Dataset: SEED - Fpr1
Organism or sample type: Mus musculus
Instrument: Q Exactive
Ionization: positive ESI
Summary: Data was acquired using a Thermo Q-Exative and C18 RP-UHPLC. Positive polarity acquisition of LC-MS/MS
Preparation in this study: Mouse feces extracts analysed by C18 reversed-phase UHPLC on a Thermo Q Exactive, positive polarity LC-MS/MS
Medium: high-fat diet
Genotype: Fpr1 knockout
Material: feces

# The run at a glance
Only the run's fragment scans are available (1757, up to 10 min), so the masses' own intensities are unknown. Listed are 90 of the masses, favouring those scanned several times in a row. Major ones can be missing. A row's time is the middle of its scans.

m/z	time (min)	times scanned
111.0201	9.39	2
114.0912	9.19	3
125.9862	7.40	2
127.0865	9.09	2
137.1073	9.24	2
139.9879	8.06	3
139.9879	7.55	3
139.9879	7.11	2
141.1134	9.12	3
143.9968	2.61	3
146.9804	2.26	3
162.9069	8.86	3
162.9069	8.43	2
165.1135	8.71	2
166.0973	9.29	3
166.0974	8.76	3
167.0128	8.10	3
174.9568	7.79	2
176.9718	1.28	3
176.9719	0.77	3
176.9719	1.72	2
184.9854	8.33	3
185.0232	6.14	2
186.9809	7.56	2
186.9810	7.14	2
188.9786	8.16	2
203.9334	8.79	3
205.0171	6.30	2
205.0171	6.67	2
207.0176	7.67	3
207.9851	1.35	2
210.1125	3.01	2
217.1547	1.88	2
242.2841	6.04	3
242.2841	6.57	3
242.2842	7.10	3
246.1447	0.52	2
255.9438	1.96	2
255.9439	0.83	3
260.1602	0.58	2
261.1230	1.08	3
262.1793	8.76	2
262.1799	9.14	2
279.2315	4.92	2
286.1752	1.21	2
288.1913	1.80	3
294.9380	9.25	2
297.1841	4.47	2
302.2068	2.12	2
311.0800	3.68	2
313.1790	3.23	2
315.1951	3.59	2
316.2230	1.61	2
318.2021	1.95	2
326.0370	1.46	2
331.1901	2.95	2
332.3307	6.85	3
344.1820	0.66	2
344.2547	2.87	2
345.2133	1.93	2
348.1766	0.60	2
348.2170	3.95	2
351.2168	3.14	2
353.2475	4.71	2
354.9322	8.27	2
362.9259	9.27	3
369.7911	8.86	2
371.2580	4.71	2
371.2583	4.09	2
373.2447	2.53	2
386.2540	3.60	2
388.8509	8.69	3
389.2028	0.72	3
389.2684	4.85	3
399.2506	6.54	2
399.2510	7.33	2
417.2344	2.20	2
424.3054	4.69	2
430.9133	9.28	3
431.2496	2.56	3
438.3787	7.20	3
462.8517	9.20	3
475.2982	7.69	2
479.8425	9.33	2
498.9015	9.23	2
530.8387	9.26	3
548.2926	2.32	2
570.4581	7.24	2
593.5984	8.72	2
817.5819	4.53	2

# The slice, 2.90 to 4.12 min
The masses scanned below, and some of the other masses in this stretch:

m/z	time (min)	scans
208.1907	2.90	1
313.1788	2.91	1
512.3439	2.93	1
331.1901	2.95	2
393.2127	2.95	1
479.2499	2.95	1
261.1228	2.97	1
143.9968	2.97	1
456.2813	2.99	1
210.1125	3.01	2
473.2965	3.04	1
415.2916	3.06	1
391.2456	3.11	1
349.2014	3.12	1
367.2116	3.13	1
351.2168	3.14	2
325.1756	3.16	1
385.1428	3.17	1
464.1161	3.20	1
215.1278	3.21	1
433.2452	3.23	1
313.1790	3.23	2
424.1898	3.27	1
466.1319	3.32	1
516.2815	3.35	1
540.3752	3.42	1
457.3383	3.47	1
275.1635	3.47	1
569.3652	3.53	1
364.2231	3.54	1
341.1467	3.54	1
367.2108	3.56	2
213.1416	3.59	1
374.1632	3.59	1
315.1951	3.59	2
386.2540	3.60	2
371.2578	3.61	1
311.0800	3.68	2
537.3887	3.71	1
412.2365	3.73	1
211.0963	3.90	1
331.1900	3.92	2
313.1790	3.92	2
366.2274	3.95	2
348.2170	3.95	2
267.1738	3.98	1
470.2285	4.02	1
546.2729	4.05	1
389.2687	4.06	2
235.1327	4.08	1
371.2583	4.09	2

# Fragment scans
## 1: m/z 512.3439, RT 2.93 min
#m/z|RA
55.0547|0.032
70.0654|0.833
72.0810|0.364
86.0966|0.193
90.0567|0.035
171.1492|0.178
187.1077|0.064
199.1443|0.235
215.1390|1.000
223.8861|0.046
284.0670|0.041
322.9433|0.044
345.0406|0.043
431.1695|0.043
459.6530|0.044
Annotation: C25H46N5O6+; most likely C25H45N5O6 as [M+H]+. No structure assigned. (p = 0.93). Likely class: Polypeptides.
Peak assignments:
70.0654: C4H8N+
72.0810: C4H10N+
86.0966: C5H12N+
171.1492: C9H19N2O+
187.1077: C8H15N2O3+
199.1443: C10H19N2O2+
215.1390: C10H19N2O3+

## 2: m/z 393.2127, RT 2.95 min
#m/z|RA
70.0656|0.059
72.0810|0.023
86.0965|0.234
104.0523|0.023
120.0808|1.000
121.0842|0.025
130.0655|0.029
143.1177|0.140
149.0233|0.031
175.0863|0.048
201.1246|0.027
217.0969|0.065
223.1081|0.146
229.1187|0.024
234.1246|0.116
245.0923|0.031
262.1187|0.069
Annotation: C19H29N4O5+; most likely C19H28N4O5 as [M+H]+. No structure assigned. (p = 0.97).
Peak assignments:
70.0656: C4H8N+
86.0965: C5H12N+
120.0808: C8H10N+
143.1177: C7H15N2O+
175.0863: C10H11N2O+
217.0969: C12H13N2O2+
223.1081: C11H15N2O3+
262.1187: C13H16N3O3+

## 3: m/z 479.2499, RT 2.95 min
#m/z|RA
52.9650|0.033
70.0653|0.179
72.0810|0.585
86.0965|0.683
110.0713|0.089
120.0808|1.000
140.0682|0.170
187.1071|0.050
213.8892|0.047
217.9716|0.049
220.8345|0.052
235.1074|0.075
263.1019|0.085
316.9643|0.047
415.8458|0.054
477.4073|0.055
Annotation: C23H35N4O7+; most likely C23H34N4O7 as [M+H]+. No structure assigned. (p = 0.95).
Candidates for C23H34N4O7 [M+H]+, with the chance of each:
0.13 CC(C)C(NC(=O)C(NC(=O)C(CC(=O)O)NC(=O)C(N)Cc1ccccc1)C(C)C)C(=O)O (in silico)
0.87 none of these
Peak assignments:
70.0653: C4H8N+
72.0810: C4H10N+
86.0965: C5H12N+
110.0713: C5H8N3+
120.0808: C8H10N+
187.1071: C8H15N2O3+
235.1074: C12H15N2O3+
263.1019: C13H15N2O4+

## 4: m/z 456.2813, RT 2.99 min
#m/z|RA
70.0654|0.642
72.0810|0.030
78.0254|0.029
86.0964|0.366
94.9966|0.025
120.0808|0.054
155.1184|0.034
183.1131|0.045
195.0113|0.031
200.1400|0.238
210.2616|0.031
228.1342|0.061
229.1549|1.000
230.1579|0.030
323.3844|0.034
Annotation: C21H38N5O6+; most likely C21H37N5O6 as [M+H]+. No structure assigned. (p = 0.99).
Peak assignments:
70.0654: C4H8N+
86.0964: C5H12N+
120.0808: C8H10N+
183.1131: C9H15N2O2+
200.1400: C9H18N3O2+
228.1342: C10H18N3O3+
229.1549: C11H21N2O3+

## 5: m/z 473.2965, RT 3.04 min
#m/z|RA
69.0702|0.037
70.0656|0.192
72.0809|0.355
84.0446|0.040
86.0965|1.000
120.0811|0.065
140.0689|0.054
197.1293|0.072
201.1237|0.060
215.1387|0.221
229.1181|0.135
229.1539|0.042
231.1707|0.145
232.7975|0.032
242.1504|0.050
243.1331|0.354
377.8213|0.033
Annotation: C22H41N4O7+; most likely C22H40N4O7 as [M+H]+. No structure assigned. (p = 0.97).
Peak assignments:
70.0656: C4H8N+
72.0809: C4H10N+
86.0965: C5H12N+
120.0811: C8H10N+
197.1293: C10H17N2O2+
201.1237: C9H17N2O3+
215.1387: C10H19N2O3+
229.1181: C10H17N2O4+
229.1539: C11H21N2O3+
231.1707: C11H23N2O3+
242.1504: C11H20N3O3+
243.1331: C11H19N2O4+

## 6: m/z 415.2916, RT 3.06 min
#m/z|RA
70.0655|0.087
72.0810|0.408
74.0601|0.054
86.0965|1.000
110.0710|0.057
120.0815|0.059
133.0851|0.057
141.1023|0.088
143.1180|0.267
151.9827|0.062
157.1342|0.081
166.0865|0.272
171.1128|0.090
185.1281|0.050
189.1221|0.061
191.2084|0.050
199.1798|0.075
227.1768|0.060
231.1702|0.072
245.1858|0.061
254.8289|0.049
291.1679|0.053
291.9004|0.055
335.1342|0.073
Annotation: C20H39N4O5+; most likely C20H38N4O5 as [M+H]+. No structure assigned. (p = 0.94). Likely class: Polypeptides.
Peak assignments:
70.0655: C4H8N+
72.0810: C4H10N+
74.0601: C3H8NO+
86.0965: C5H12N+
110.0710: C5H8N3+
120.0815: C8H10N+
141.1023: C7H13N2O+
143.1180: C7H15N2O+
157.1342: C8H17N2O+
166.0865: C9H12NO2+
171.1128: C8H15N2O2+
185.1281: C9H17N2O2+
199.1798: C11H23N2O+
231.1702: C11H23N2O3+
245.1858: C12H25N2O3+

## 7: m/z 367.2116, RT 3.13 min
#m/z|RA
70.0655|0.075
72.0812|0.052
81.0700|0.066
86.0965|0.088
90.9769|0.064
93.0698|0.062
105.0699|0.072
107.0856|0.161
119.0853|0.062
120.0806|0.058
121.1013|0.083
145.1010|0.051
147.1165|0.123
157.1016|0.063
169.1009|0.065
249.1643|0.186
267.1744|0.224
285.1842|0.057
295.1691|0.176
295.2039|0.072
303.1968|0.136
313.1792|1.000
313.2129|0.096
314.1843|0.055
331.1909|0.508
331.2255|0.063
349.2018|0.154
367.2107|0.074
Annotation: Ion formula C20H31O6+; adduct and structure open. (p = 0.99).
Peak assignments:
81.0700: C6H9+
93.0698: C7H9+
105.0699: C8H9+
107.0856: C8H11+
119.0853: C9H11+
121.1013: C9H13+
145.1010: C11H13+
147.1165: C11H15+
157.1016: C12H13+
169.1009: C13H13+
249.1643: C19H21+
267.1744: C19H23O+
285.1842: C19H25O2+
295.1691: C20H23O2+
313.1792: C20H25O3+ (loss of 3 H2O)
331.1909: C20H27O4+ (loss of 2 H2O)
349.2018: C20H29O5+ (loss of H2O)
367.2107: precursor

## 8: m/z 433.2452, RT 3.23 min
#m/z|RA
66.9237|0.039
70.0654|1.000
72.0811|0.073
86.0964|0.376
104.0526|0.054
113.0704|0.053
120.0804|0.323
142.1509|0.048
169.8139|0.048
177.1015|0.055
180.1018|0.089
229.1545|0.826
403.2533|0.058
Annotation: C22H33N4O5+; most likely C22H32N4O5 as [M+H]+. No structure assigned. (p = 0.98).
Candidates for C22H32N4O5 [M+H]+, with the chance of each:
0.09 CCC(C)C(NC(=O)C1CCCN1C(=O)C(Cc1ccccc1)NC(=O)CN)C(=O)O (in silico)
0.04 CC(C)CC(NC(=O)C1CCCN1C(=O)C(Cc1ccccc1)NC(=O)CN)C(=O)O (in silico)
0.87 none of these
Peak assignments:
70.0654: C4H8N+
72.0811: C4H10N+
86.0964: C5H12N+
113.0704: C5H9N2O+
120.0804: C8H10N+
177.1015: C10H13N2O+
180.1018: C10H14NO2+
229.1545: C11H21N2O3+

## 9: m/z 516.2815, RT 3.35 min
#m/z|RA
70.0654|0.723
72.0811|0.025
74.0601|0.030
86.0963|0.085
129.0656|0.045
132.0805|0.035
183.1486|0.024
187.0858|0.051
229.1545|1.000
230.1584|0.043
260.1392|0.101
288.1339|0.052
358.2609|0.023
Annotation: C26H38N5O6+; most likely C26H37N5O6 as [M+H]+. No structure assigned. (p = 0.96).
Candidates for C26H37N5O6 [M+H]+, with the chance of each:
0.09 CCC(C)C(NC(=O)C1CCCN1C(=O)C(Cc1c[nH]c2ccccc12)NC(=O)C(N)C(C)O)C(=O)O (in silico)
0.04 CC(C)CC(NC(=O)C1CCCN1C(=O)C(Cc1c[nH]c2ccccc12)NC(=O)C(N)C(C)O)C(=O)O (in silico)
0.87 none of these
Peak assignments:
70.0654: C4H8N+
86.0963: C5H12N+
129.0656: C5H9N2O2+
187.0858: C11H11N2O+
229.1545: C11H21N2O3+
260.1392: C14H18N3O2+
288.1339: C15H18N3O3+

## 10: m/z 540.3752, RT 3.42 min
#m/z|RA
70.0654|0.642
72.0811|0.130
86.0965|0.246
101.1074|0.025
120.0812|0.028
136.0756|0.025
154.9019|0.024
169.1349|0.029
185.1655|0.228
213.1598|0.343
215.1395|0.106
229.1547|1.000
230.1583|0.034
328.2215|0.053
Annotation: C27H50N5O6+; most likely C27H49N5O6 as [M+H]+. No structure assigned. (p = 0.98).
Peak assignments:
70.0654: C4H8N+
72.0811: C4H10N+
86.0965: C5H12N+
185.1655: C10H21N2O+
213.1598: C11H21N2O2+
215.1395: C10H19N2O3+
229.1547: C11H21N2O3+

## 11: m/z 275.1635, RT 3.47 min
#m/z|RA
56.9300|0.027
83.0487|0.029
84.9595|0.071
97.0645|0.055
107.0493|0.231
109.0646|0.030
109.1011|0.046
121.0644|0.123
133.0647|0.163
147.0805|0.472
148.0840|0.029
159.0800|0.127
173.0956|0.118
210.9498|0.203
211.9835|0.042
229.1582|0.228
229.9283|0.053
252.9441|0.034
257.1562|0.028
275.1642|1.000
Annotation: Ion formula C17H23O3+; adduct and structure open. (p = 0.98). Likely class: Prenol lipids.
Peak assignments:
83.0487: C5H7O+
97.0645: C6H9O+
107.0493: C7H7O+
109.0646: C7H9O+
109.1011: C8H13+
121.0644: C8H9O+
133.0647: C9H9O+
147.0805: C10H11O+
159.0800: C11H11O+
173.0956: C12H13O+
229.1582: C16H21O+ (loss of CH2O2)
275.1642: precursor

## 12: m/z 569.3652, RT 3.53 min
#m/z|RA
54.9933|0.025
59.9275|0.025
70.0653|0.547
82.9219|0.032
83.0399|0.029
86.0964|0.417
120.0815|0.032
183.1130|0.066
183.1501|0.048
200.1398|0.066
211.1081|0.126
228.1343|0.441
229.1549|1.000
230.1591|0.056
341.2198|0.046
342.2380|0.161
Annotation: C27H49N6O7+; most likely C27H48N6O7 as [M+H]+. No structure assigned. (p = 0.98).
Peak assignments:
70.0653: C4H8N+
86.0964: C5H12N+
183.1130: C9H15N2O2+
183.1501: C10H19N2O+
200.1398: C9H18N3O2+
211.1081: C10H15N2O3+
228.1343: C10H18N3O3+
229.1549: C11H21N2O3+
342.2380: C17H32N3O4+

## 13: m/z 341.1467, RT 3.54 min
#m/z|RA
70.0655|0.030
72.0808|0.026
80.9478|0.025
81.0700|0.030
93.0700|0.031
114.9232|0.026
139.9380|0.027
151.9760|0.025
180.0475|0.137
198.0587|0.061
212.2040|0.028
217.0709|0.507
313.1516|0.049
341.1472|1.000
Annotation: Ion formula C17H22N2NaO4+; adduct and structure open. (p = 0.92).
Peak assignments:
70.0655: C4H8N+
72.0808: C4H10N+
81.0700: C6H9+
93.0700: C7H9+
217.0709: C10H12NNaO3+•
313.1516: C16H22N2NaO3+ (loss of CO)
341.1472: precursor

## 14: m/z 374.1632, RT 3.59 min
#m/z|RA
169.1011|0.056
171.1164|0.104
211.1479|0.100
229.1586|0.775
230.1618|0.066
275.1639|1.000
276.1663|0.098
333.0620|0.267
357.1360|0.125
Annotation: C17H28NO6S+; most likely C17H24O6S as [M+NH4]+. No structure assigned. (p = 0.90).
Peak assignments:
169.1011: C13H13+
171.1164: C13H15+
211.1479: C16H19+
229.1586: C16H21O+
275.1639: C17H23O3+
357.1360: C17H25O6S+ (loss of NH3)

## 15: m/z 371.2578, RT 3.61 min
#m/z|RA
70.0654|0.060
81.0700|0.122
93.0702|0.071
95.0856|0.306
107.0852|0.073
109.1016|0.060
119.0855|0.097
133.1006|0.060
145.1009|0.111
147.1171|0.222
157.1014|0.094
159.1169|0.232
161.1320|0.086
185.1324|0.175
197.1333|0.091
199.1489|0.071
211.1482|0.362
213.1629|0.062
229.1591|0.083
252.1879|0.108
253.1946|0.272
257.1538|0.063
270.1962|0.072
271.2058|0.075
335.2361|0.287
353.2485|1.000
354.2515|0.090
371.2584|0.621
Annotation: Level 3: related to the [M+H-H2O]+ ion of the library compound, CC(C=CC(=O)O)C1CCC2C3C(O)CC4CC(O)CCC4(C)C3CCC12C, with -H2 (-2.0157 Da). Ion formula C24H35O3+. The link is tentative.
Peak assignments:
93.0702: C7H9+
95.0856: C7H11+
107.0852: C8H11+
109.1016: C8H13+
119.0855: C9H11+
133.1006: C10H13+
145.1009: C11H13+
147.1171: C11H15+
157.1014: C12H13+
159.1169: C12H15+
161.1320: C12H17+
185.1324: C14H17+
197.1333: C15H17+
199.1489: C15H19+
211.1482: C16H19+
213.1629: C16H21+
252.1879: C19H24+•
253.1946: C19H25+
257.1538: C17H21O2+
335.2361: C24H31O+ (loss of 2 H2O)
353.2485: C24H33O2+ (loss of H2O)
371.2584: precursor

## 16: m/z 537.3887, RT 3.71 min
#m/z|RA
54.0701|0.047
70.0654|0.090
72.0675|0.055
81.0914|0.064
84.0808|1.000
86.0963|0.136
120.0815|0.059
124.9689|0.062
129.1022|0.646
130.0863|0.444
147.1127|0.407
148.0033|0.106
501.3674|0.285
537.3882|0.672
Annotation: C30H53N2O6+; most likely C30H52N2O6 as [M+H]+. No structure assigned. (p = 0.95). Likely class: Steroids and steroid derivatives.
Candidates for C30H52N2O6 [M+H]+, with the chance of each:
0.07 Lys-bMCA, CC(CCC(=O)NC(CCCCN)C(=O)O)C1CCC2C3C(O)C(O)C4CC(O)CCC4(C)C3CCC12C (in silico)
0.05 Lys-CA, CC(CCC(=O)NC(CCCCN)C(=O)O)C1CCC2C3C(O)CC4CC(O)CCC4(C)C3CC(O)C12C
0.88 none of these
Peak assignments:
70.0654: C4H8N+
84.0808: C5H10N+
86.0963: C5H12N+
120.0815: C8H10N+
129.1022: C6H13N2O+
130.0863: C6H12NO2+
147.1127: C6H15N2O2+
501.3674: C30H49N2O4+ (loss of 2 H2O)
537.3882: precursor

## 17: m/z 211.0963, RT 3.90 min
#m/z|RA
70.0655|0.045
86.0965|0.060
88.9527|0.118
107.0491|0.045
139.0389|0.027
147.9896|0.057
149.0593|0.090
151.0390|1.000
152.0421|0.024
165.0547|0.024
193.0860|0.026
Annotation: C11H15O4+; most likely C11H14O4 as [M+H]+. No structure assigned. (p = 0.94).
Peak assignments:
107.0491: C7H7O+
149.0593: C9H9O2+ (loss of C2H6O2)
151.0390: C8H7O3+ (loss of C3H8O)

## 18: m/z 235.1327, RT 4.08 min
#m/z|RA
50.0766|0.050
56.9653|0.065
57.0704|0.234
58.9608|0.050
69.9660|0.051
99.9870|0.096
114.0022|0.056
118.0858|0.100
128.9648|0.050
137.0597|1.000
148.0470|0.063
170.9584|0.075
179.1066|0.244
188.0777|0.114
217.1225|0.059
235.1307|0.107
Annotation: Ion formula C14H19O3+; adduct and structure open. (p = 0.98).
Peak assignments:
57.0704: C4H9+
137.0597: C8H9O2+ (loss of C6H10O)
179.1066: C11H15O2+ (loss of C3H4O)
217.1225: C14H17O2+ (loss of H2O)
235.1307: precursor

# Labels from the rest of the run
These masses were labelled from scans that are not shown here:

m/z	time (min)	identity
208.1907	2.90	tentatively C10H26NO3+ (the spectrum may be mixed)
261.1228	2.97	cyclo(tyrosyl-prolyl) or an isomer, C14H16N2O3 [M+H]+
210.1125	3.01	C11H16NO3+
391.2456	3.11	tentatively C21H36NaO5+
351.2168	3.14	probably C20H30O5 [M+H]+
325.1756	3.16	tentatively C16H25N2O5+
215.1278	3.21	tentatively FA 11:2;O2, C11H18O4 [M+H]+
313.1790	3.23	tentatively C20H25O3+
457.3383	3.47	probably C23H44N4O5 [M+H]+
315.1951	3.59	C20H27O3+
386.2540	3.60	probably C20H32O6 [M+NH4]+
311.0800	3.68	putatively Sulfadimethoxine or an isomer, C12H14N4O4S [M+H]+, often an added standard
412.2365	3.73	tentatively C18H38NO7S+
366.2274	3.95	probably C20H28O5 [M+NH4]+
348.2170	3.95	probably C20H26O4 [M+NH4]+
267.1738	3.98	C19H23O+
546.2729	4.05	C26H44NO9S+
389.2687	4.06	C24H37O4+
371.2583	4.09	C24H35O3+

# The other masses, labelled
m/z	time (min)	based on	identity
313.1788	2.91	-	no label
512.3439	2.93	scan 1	probably C25H45N5O6 [M+H]+
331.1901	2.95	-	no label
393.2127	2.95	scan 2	probably C19H28N4O5 [M+H]+
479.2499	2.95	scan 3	probably C23H34N4O7 [M+H]+
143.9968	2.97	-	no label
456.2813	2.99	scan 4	probably C21H37N5O6 [M+H]+
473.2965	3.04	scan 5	probably C22H40N4O7 [M+H]+
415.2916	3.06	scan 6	probably C20H38N4O5 [M+H]+
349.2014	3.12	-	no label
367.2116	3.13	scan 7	C20H31O6+
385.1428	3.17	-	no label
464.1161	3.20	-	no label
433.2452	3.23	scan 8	probably C22H32N4O5 [M+H]+
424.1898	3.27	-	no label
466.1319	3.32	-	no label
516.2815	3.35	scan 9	probably C26H37N5O6 [M+H]+
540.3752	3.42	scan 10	probably C27H49N5O6 [M+H]+
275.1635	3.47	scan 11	C17H23O3+
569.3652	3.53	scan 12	probably C27H48N6O7 [M+H]+
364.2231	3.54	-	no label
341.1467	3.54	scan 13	C17H22N2NaO4+
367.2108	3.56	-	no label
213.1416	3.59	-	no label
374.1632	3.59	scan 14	probably C17H24O6S [M+NH4]+
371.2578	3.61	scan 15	C24H35O3+
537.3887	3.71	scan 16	probably C30H52N2O6 [M+H]+
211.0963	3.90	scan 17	probably C11H14O4 [M+H]+
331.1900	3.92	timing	probably [M+H-H2O]+ of the molecule that gives 366.2274 (C20H28O5)
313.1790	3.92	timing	probably [M+H-2H2O]+ of the molecule that gives 366.2274 (C20H28O5)
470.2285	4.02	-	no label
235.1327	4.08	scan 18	C14H19O3+

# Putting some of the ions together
- At 3.95 min, 3 masses probably come from one molecule, C20H28O5: 366.2274 [M+NH4]+, 331.1900 [M+H-H2O]+ and 313.1790 [M+H-2H2O]+.